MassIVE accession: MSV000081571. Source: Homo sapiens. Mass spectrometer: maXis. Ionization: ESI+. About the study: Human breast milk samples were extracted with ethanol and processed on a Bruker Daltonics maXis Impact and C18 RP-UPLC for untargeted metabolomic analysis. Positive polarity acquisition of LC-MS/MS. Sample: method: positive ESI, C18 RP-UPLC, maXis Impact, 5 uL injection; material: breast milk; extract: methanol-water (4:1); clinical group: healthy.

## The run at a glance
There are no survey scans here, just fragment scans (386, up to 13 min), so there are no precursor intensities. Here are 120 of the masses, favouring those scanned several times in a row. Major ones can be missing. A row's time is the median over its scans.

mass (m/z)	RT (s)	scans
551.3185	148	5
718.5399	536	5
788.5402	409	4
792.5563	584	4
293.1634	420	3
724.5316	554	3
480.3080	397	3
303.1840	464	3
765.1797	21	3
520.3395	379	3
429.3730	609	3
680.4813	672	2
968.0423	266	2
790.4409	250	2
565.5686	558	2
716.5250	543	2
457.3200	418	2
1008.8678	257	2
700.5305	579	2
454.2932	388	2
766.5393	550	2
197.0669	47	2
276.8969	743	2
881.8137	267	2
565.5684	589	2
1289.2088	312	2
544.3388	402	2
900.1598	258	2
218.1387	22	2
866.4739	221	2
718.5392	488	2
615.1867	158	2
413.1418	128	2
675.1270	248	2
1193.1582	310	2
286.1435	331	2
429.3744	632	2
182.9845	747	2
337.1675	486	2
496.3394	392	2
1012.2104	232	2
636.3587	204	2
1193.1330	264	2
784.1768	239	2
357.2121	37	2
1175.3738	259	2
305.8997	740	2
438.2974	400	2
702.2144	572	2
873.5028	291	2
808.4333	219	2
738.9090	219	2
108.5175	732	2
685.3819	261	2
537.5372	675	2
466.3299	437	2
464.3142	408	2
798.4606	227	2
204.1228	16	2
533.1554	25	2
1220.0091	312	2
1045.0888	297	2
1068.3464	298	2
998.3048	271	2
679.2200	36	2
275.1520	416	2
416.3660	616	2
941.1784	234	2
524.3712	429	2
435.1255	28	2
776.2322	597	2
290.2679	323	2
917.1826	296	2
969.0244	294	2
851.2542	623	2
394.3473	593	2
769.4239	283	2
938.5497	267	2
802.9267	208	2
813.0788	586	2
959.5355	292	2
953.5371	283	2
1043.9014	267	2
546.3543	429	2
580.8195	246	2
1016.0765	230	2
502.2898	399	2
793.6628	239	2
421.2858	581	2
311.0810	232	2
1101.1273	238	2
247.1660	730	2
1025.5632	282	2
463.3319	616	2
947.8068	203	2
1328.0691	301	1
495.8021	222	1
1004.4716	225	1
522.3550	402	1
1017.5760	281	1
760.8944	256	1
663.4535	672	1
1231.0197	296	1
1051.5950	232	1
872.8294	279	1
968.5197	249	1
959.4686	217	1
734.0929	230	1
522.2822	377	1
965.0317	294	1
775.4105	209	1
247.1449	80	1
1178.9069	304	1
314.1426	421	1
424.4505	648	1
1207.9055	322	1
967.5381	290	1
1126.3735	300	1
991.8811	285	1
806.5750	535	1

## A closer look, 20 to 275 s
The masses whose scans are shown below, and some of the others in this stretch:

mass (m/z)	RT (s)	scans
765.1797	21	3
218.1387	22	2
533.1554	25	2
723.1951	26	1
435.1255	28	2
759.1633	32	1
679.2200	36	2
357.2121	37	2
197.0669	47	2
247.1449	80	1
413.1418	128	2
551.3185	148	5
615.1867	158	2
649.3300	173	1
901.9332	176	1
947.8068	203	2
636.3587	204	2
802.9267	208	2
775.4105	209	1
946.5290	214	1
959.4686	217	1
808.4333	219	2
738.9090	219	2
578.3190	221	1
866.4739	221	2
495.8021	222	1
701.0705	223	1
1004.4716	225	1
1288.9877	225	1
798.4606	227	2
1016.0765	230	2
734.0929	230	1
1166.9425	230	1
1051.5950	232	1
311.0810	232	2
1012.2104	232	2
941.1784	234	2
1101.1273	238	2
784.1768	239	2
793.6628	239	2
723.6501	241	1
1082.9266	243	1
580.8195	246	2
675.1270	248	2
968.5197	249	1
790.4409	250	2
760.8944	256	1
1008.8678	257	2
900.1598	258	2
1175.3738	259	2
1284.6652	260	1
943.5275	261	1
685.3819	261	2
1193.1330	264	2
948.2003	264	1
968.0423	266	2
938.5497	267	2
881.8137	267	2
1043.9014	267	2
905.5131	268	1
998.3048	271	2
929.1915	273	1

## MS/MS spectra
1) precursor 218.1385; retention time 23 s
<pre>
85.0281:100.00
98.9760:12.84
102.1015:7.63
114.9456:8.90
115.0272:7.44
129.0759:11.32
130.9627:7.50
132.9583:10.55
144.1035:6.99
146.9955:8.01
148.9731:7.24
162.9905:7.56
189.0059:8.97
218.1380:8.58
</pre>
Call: The ion is C10H20NO4+. Estimated probability 0.97.
Peak formulas, by exact mass:
- 218.1380: precursor
- 85.0281: C4H5O2+

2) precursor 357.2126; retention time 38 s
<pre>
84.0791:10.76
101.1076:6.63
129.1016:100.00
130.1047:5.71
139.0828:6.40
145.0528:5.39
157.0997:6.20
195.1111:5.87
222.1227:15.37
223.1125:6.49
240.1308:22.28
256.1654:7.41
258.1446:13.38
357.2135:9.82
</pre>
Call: The ion is C16H29N4O5+. Estimated probability 0.97.
Chance of each structure:
- Glu-Lys-Val, CC(C)C(NC(=O)C(CCCCN)NC(=O)C(N)CCC(=O)O)C(=O)O as [M+H-H2O]+, p=17%
- CC(C)C(NC(=O)C(CCCCN)NC(=O)C1CCC(=O)N1)C(=O)O as [M+H]+ (in silico), p=11%
- none of these, p=72%
Peak formulas, by exact mass:
- 357.2135: precursor
- 258.1446: C11H20N3O4+ (C5H9NO lost)
- 256.1654: C12H22N3O3+
- 222.1227: C11H16N3O2+
- 129.1016: C6H13N2O+
- 101.1076: C5H13N2+

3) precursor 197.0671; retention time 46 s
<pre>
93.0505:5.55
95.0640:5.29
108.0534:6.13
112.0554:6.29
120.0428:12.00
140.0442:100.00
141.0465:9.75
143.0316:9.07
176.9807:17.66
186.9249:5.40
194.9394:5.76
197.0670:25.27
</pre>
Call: The ion is C7H9N4O3+. A better scan would help confirm this.

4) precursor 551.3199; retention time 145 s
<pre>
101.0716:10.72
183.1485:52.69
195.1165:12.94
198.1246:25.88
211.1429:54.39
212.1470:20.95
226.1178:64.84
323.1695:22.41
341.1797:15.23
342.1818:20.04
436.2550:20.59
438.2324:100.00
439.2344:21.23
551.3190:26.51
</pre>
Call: Ion C26H43N6O7+, likely [M+H]+ of C26H42N6O7; structure open. Estimated probability 0.95. Likely class: Polypeptides.
Chance of each structure for C26H42N6O7 [M+H]+:
- CCC(C)C(N)C(=O)N1CCCC1C(=O)N1CCCC1C(=O)NC(CCC(N)=O)C(=O)N1CCCC1C(=O)O (in silico), p=8%
- CC(C)CC(N)C(=O)N1CCCC1C(=O)N1CCCC1C(=O)NC(CCC(N)=O)C(=O)N1CCCC1C(=O)O (in silico), p=4%
- none of these, p=88%
Peak formulas, by exact mass:
- 551.3190: precursor
- 436.2550: C21H34N5O5+
- 342.1818: C19H24N3O3+
- 226.1178: C10H16N3O3+
- 211.1429: C9H17N5O+•
- 195.1165: C15H15+
- 101.0716: C4H9N2O+

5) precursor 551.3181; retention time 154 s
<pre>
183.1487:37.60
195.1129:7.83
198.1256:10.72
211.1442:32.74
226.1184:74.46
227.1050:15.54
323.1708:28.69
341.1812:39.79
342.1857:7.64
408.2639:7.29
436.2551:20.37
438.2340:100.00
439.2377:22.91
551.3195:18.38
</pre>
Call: Ion C26H43N6O7+, likely [M+H]+ of C26H42N6O7; structure open. Estimated probability 0.99. Likely class: Polypeptides.
Chance of each structure for C26H42N6O7 [M+H]+:
- CCC(C)C(N)C(=O)N1CCCC1C(=O)N1CCCC1C(=O)NC(CCC(N)=O)C(=O)N1CCCC1C(=O)O (in silico), p=8%
- CC(C)CC(N)C(=O)N1CCCC1C(=O)N1CCCC1C(=O)NC(CCC(N)=O)C(=O)N1CCCC1C(=O)O (in silico), p=4%
- none of these, p=88%
Peak formulas, by exact mass:
- 551.3195: precursor
- 438.2340: C20H32N5O6+
- 436.2551: C21H34N5O5+
- 408.2639: C25H34N3O2+
- 341.1812: C15H25N4O5+
- 323.1708: C15H23N4O4+
- 227.1050: C13H13N3O+•
- 226.1184: C10H16N3O3+
- 211.1442: C11H19N2O2+
- 195.1129: C10H15N2O2+

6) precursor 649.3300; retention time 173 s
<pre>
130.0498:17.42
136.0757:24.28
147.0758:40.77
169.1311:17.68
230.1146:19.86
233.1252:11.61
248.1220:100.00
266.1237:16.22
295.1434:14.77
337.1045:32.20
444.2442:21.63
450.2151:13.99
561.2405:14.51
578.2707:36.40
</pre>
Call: By mass alone: 147.0758 C5H11N2O3+, 136.0757 C8H10NO+, 130.0498 C5H8NO3+. No formula scored well. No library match.

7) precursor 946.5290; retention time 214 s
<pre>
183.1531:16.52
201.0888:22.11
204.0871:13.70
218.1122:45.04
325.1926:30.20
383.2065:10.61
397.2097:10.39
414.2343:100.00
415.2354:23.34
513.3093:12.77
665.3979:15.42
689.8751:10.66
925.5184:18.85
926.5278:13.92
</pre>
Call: No formula scored well. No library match.

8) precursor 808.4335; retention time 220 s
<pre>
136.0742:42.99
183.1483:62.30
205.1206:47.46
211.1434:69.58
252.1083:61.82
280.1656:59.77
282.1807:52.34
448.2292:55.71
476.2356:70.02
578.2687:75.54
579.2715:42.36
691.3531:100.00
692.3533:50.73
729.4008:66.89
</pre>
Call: No formula scored well. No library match.

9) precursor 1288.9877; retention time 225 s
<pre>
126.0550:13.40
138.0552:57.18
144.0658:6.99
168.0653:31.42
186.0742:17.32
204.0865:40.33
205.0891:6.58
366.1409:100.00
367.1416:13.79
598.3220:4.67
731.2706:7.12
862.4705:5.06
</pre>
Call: By mass alone: 168.0653 C8H10NO3+, 144.0658 C6H10NO3+, 138.0552 C7H8NO2+, 126.0550 C6H8NO2+. No formula scored well. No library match.

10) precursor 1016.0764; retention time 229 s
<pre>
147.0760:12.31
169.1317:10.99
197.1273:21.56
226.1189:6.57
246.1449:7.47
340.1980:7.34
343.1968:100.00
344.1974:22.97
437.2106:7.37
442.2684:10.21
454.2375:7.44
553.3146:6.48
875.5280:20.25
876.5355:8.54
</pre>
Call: By mass alone: 147.0760 C5H11N2O3+. No formula scored well. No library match.

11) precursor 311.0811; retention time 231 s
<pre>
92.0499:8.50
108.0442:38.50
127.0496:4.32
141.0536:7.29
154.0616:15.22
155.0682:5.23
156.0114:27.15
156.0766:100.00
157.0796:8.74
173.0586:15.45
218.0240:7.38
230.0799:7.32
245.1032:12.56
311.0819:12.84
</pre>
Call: [M+H]+ of C12H14N4O4S, probably Sulfadimethoxine, COc1cc(NS(=O)(=O)c2ccc(N)cc2)nc(OC)n1. Estimated probability 0.79. Likely class: Benzene and substituted derivatives.
Chance of each structure for C12H14N4O4S [M+H]+:
- Sulfadimethoxine, COc1cc(NS(=O)(=O)c2ccc(N)cc2)nc(OC)n1, p=79%
- sulphamoprine, COc1cc(OC)nc(NS(=O)(=O)c2ccc(N)cc2)n1, p=9%
- Sulfadoxine, COc1ncnc(NS(=O)(=O)c2ccc(N)cc2)c1OC, p=5%
- none of these, p=7%
Peak formulas, by exact mass:
- 311.0819: precursor
- 245.1032: C12H13N4O2+ (H2O2S lost)
- 156.0766: C6H10N3O2+ from *Nc1cc(OC)nc(OC)n1
- 156.0114: C6H6NO2S+ from *S(=O)(=O)c1ccc(N)cc1
- 154.0616: C6H8N3O2+ from *Nc1cc(OC)nc(OC)n1
- 127.0496: C5H7N2O2+
- 108.0442: C6H6NO+
- 92.0499: C6H6N+ from *c1ccc(N)cc1

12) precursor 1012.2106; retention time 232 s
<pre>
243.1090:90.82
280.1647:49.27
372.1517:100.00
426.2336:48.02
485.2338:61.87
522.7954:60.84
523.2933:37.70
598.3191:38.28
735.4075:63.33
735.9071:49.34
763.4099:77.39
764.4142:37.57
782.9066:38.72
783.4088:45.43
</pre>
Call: No formula scored well. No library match.

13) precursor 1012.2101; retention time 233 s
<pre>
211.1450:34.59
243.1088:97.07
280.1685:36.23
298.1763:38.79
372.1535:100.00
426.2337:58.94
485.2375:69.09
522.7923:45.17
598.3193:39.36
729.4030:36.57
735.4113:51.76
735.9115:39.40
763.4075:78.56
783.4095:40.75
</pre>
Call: No formula scored well. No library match.

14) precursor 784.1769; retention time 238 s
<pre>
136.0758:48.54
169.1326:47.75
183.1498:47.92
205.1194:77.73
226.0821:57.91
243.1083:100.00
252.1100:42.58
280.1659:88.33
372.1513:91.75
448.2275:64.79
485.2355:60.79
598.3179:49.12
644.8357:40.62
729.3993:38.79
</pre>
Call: By mass alone: 136.0758 C8H10NO+. No formula scored well. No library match.

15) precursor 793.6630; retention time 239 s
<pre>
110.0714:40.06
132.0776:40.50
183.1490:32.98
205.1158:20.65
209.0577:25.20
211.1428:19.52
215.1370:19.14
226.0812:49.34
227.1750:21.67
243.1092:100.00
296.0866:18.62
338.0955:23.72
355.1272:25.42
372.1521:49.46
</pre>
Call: By mass alone: 110.0714 C5H8N3+. No formula scored well. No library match.

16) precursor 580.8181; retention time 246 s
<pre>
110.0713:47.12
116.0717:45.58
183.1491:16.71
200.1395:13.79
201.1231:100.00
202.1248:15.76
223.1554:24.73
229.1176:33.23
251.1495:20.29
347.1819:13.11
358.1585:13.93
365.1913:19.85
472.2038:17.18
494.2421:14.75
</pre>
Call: By mass alone: 110.0713 C5H8N3+. No formula scored well. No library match.

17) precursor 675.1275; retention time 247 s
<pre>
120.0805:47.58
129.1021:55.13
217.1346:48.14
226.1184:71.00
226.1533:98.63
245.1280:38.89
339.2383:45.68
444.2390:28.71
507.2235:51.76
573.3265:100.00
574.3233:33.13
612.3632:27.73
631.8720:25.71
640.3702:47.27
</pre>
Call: By mass alone: 129.1021 C6H13N2O+, 120.0805 C8H10N+. No formula scored well. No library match.

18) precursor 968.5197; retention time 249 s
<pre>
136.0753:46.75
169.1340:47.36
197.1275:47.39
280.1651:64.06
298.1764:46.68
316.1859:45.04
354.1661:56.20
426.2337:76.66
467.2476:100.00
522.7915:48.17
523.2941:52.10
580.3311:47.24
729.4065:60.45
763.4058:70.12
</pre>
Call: By mass alone: 169.1340 C9H17N2O+, 136.0753 C8H10NO+. No formula scored well. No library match.

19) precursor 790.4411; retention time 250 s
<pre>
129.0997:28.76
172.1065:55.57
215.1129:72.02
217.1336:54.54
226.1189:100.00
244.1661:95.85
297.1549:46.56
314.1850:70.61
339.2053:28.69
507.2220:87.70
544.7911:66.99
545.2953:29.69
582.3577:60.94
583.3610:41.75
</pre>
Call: No formula scored well. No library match.

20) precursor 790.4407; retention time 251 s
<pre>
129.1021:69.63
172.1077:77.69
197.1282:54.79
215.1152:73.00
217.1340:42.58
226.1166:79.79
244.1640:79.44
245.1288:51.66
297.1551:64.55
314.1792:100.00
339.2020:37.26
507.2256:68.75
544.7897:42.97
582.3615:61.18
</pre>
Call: By mass alone: 172.1077 C7H14N3O2+, 129.1021 C6H13N2O+. No formula scored well. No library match.

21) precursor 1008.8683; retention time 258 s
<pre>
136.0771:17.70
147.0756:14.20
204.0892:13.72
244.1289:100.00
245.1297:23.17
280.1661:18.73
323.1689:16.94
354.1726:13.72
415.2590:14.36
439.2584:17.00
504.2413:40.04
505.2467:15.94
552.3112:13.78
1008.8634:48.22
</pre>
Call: No formula scored well. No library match.

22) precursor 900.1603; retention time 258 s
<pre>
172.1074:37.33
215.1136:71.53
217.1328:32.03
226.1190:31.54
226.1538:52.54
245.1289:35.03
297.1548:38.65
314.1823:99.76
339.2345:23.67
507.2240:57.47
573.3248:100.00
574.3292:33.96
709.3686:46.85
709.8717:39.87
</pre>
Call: By mass alone: 172.1074 C7H14N3O2+. No formula scored well. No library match.

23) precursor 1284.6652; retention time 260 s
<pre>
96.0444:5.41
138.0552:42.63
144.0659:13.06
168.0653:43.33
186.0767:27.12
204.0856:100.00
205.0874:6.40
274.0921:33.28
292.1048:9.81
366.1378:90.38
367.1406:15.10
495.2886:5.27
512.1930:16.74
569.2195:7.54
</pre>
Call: By mass alone: 168.0653 C8H10NO3+, 144.0659 C6H10NO3+, 138.0552 C7H8NO2+, 96.0444 C5H6NO+. No formula scored well. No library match.

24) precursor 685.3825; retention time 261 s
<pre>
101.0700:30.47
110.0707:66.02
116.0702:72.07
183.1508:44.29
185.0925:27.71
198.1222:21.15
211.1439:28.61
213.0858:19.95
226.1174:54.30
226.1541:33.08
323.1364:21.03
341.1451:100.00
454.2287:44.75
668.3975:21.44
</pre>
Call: By mass alone: 116.0702 C5H10NO2+, 110.0707 C5H8N3+. No formula scored well. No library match.

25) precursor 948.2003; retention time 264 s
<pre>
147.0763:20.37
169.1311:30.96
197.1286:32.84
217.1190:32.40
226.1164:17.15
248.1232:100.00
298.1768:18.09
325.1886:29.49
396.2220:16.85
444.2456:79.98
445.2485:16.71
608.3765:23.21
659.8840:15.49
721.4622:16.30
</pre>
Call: Best ion formula, uncertain: C31H49N7O19P3S+. Estimated probability 0.56.
Peak formulas, by exact mass:
- 197.1286: C10H17N2O2+
- 147.0763: C5H11N2O3+

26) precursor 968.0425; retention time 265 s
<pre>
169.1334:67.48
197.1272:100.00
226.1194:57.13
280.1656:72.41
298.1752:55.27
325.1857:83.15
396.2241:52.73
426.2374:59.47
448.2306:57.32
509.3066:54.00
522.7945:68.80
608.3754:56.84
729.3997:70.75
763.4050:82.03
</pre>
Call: By mass alone: 169.1334 C9H17N2O+. No formula scored well. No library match.

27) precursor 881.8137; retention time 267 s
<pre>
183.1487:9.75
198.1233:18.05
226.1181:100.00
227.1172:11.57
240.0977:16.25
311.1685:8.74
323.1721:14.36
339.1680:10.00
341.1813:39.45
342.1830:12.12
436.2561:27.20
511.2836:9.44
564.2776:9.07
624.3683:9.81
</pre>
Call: No formula scored well. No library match.

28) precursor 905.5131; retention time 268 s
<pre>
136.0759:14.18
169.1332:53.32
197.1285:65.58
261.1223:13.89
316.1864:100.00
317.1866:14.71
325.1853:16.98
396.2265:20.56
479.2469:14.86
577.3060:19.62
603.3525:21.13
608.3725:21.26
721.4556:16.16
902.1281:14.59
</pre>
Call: By mass alone: 169.1332 C9H17N2O+, 136.0759 C8H10NO+. No formula scored well. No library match.

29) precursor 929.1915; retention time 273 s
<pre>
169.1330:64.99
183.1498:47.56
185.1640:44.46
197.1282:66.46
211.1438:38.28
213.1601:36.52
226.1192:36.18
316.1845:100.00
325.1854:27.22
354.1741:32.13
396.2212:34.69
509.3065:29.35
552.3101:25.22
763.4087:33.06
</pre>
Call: Best ion formula, uncertain: C27H48N8O20P3S+. Estimated probability 0.70.
Chance of each structure for C27H44N7O20P3S [M+NH4]+:
- 3-Hydroxy-3-methylglutaryl-CoA, CC(O)(CC(=O)O)CC(=O)SCCNC(=O)CCNC(=O)C(O)C(C)(C)COP(=O)(O)OP(=O)(O)OCC1OC(n2cnc3c(N)ncnc32)C(O)C1OP(=O)(O)O, p=16%
- none of these, p=84%
Peak formulas, by exact mass:
- 213.1601: C11H21N2O2+
- 185.1640: C10H21N2O+

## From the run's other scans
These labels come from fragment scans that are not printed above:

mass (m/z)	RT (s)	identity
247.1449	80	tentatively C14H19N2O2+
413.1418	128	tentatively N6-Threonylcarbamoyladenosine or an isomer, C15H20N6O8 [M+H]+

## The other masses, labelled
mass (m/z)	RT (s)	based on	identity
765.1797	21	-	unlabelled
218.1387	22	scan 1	C10H20NO4+
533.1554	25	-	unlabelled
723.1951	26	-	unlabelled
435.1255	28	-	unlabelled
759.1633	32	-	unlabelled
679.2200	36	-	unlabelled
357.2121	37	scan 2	C16H29N4O5+
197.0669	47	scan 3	probably C7H9N4O3+
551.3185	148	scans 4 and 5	probably C26H42N6O7 [M+H]+
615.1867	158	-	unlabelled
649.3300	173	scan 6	unlabelled
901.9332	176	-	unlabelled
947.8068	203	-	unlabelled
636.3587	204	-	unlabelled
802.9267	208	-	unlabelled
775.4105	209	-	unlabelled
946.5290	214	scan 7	unlabelled
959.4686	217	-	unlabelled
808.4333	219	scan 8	unlabelled
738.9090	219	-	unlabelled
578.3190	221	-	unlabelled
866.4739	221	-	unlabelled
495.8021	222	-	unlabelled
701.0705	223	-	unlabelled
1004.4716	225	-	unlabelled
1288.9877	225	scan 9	unlabelled
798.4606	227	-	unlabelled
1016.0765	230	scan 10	unlabelled
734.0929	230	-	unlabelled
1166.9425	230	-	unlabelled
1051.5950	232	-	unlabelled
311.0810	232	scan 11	likely Sulfadimethoxine, C12H14N4O4S [M+H]+, often an added standard
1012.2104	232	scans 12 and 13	unlabelled
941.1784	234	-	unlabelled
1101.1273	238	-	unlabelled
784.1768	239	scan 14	unlabelled
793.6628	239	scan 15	unlabelled
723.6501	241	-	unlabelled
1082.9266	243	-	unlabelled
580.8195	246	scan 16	unlabelled
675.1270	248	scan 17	unlabelled
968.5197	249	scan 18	unlabelled
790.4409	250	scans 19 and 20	unlabelled
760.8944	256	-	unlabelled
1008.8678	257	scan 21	unlabelled
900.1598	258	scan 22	unlabelled
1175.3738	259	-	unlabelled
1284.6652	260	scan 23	unlabelled
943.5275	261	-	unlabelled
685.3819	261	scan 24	unlabelled
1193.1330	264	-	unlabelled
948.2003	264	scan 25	tentatively C31H49N7O19P3S+
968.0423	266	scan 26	unlabelled
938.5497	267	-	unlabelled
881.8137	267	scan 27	unlabelled
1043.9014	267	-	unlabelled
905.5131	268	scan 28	unlabelled
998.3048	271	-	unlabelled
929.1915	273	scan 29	tentatively C27H48N8O20P3S+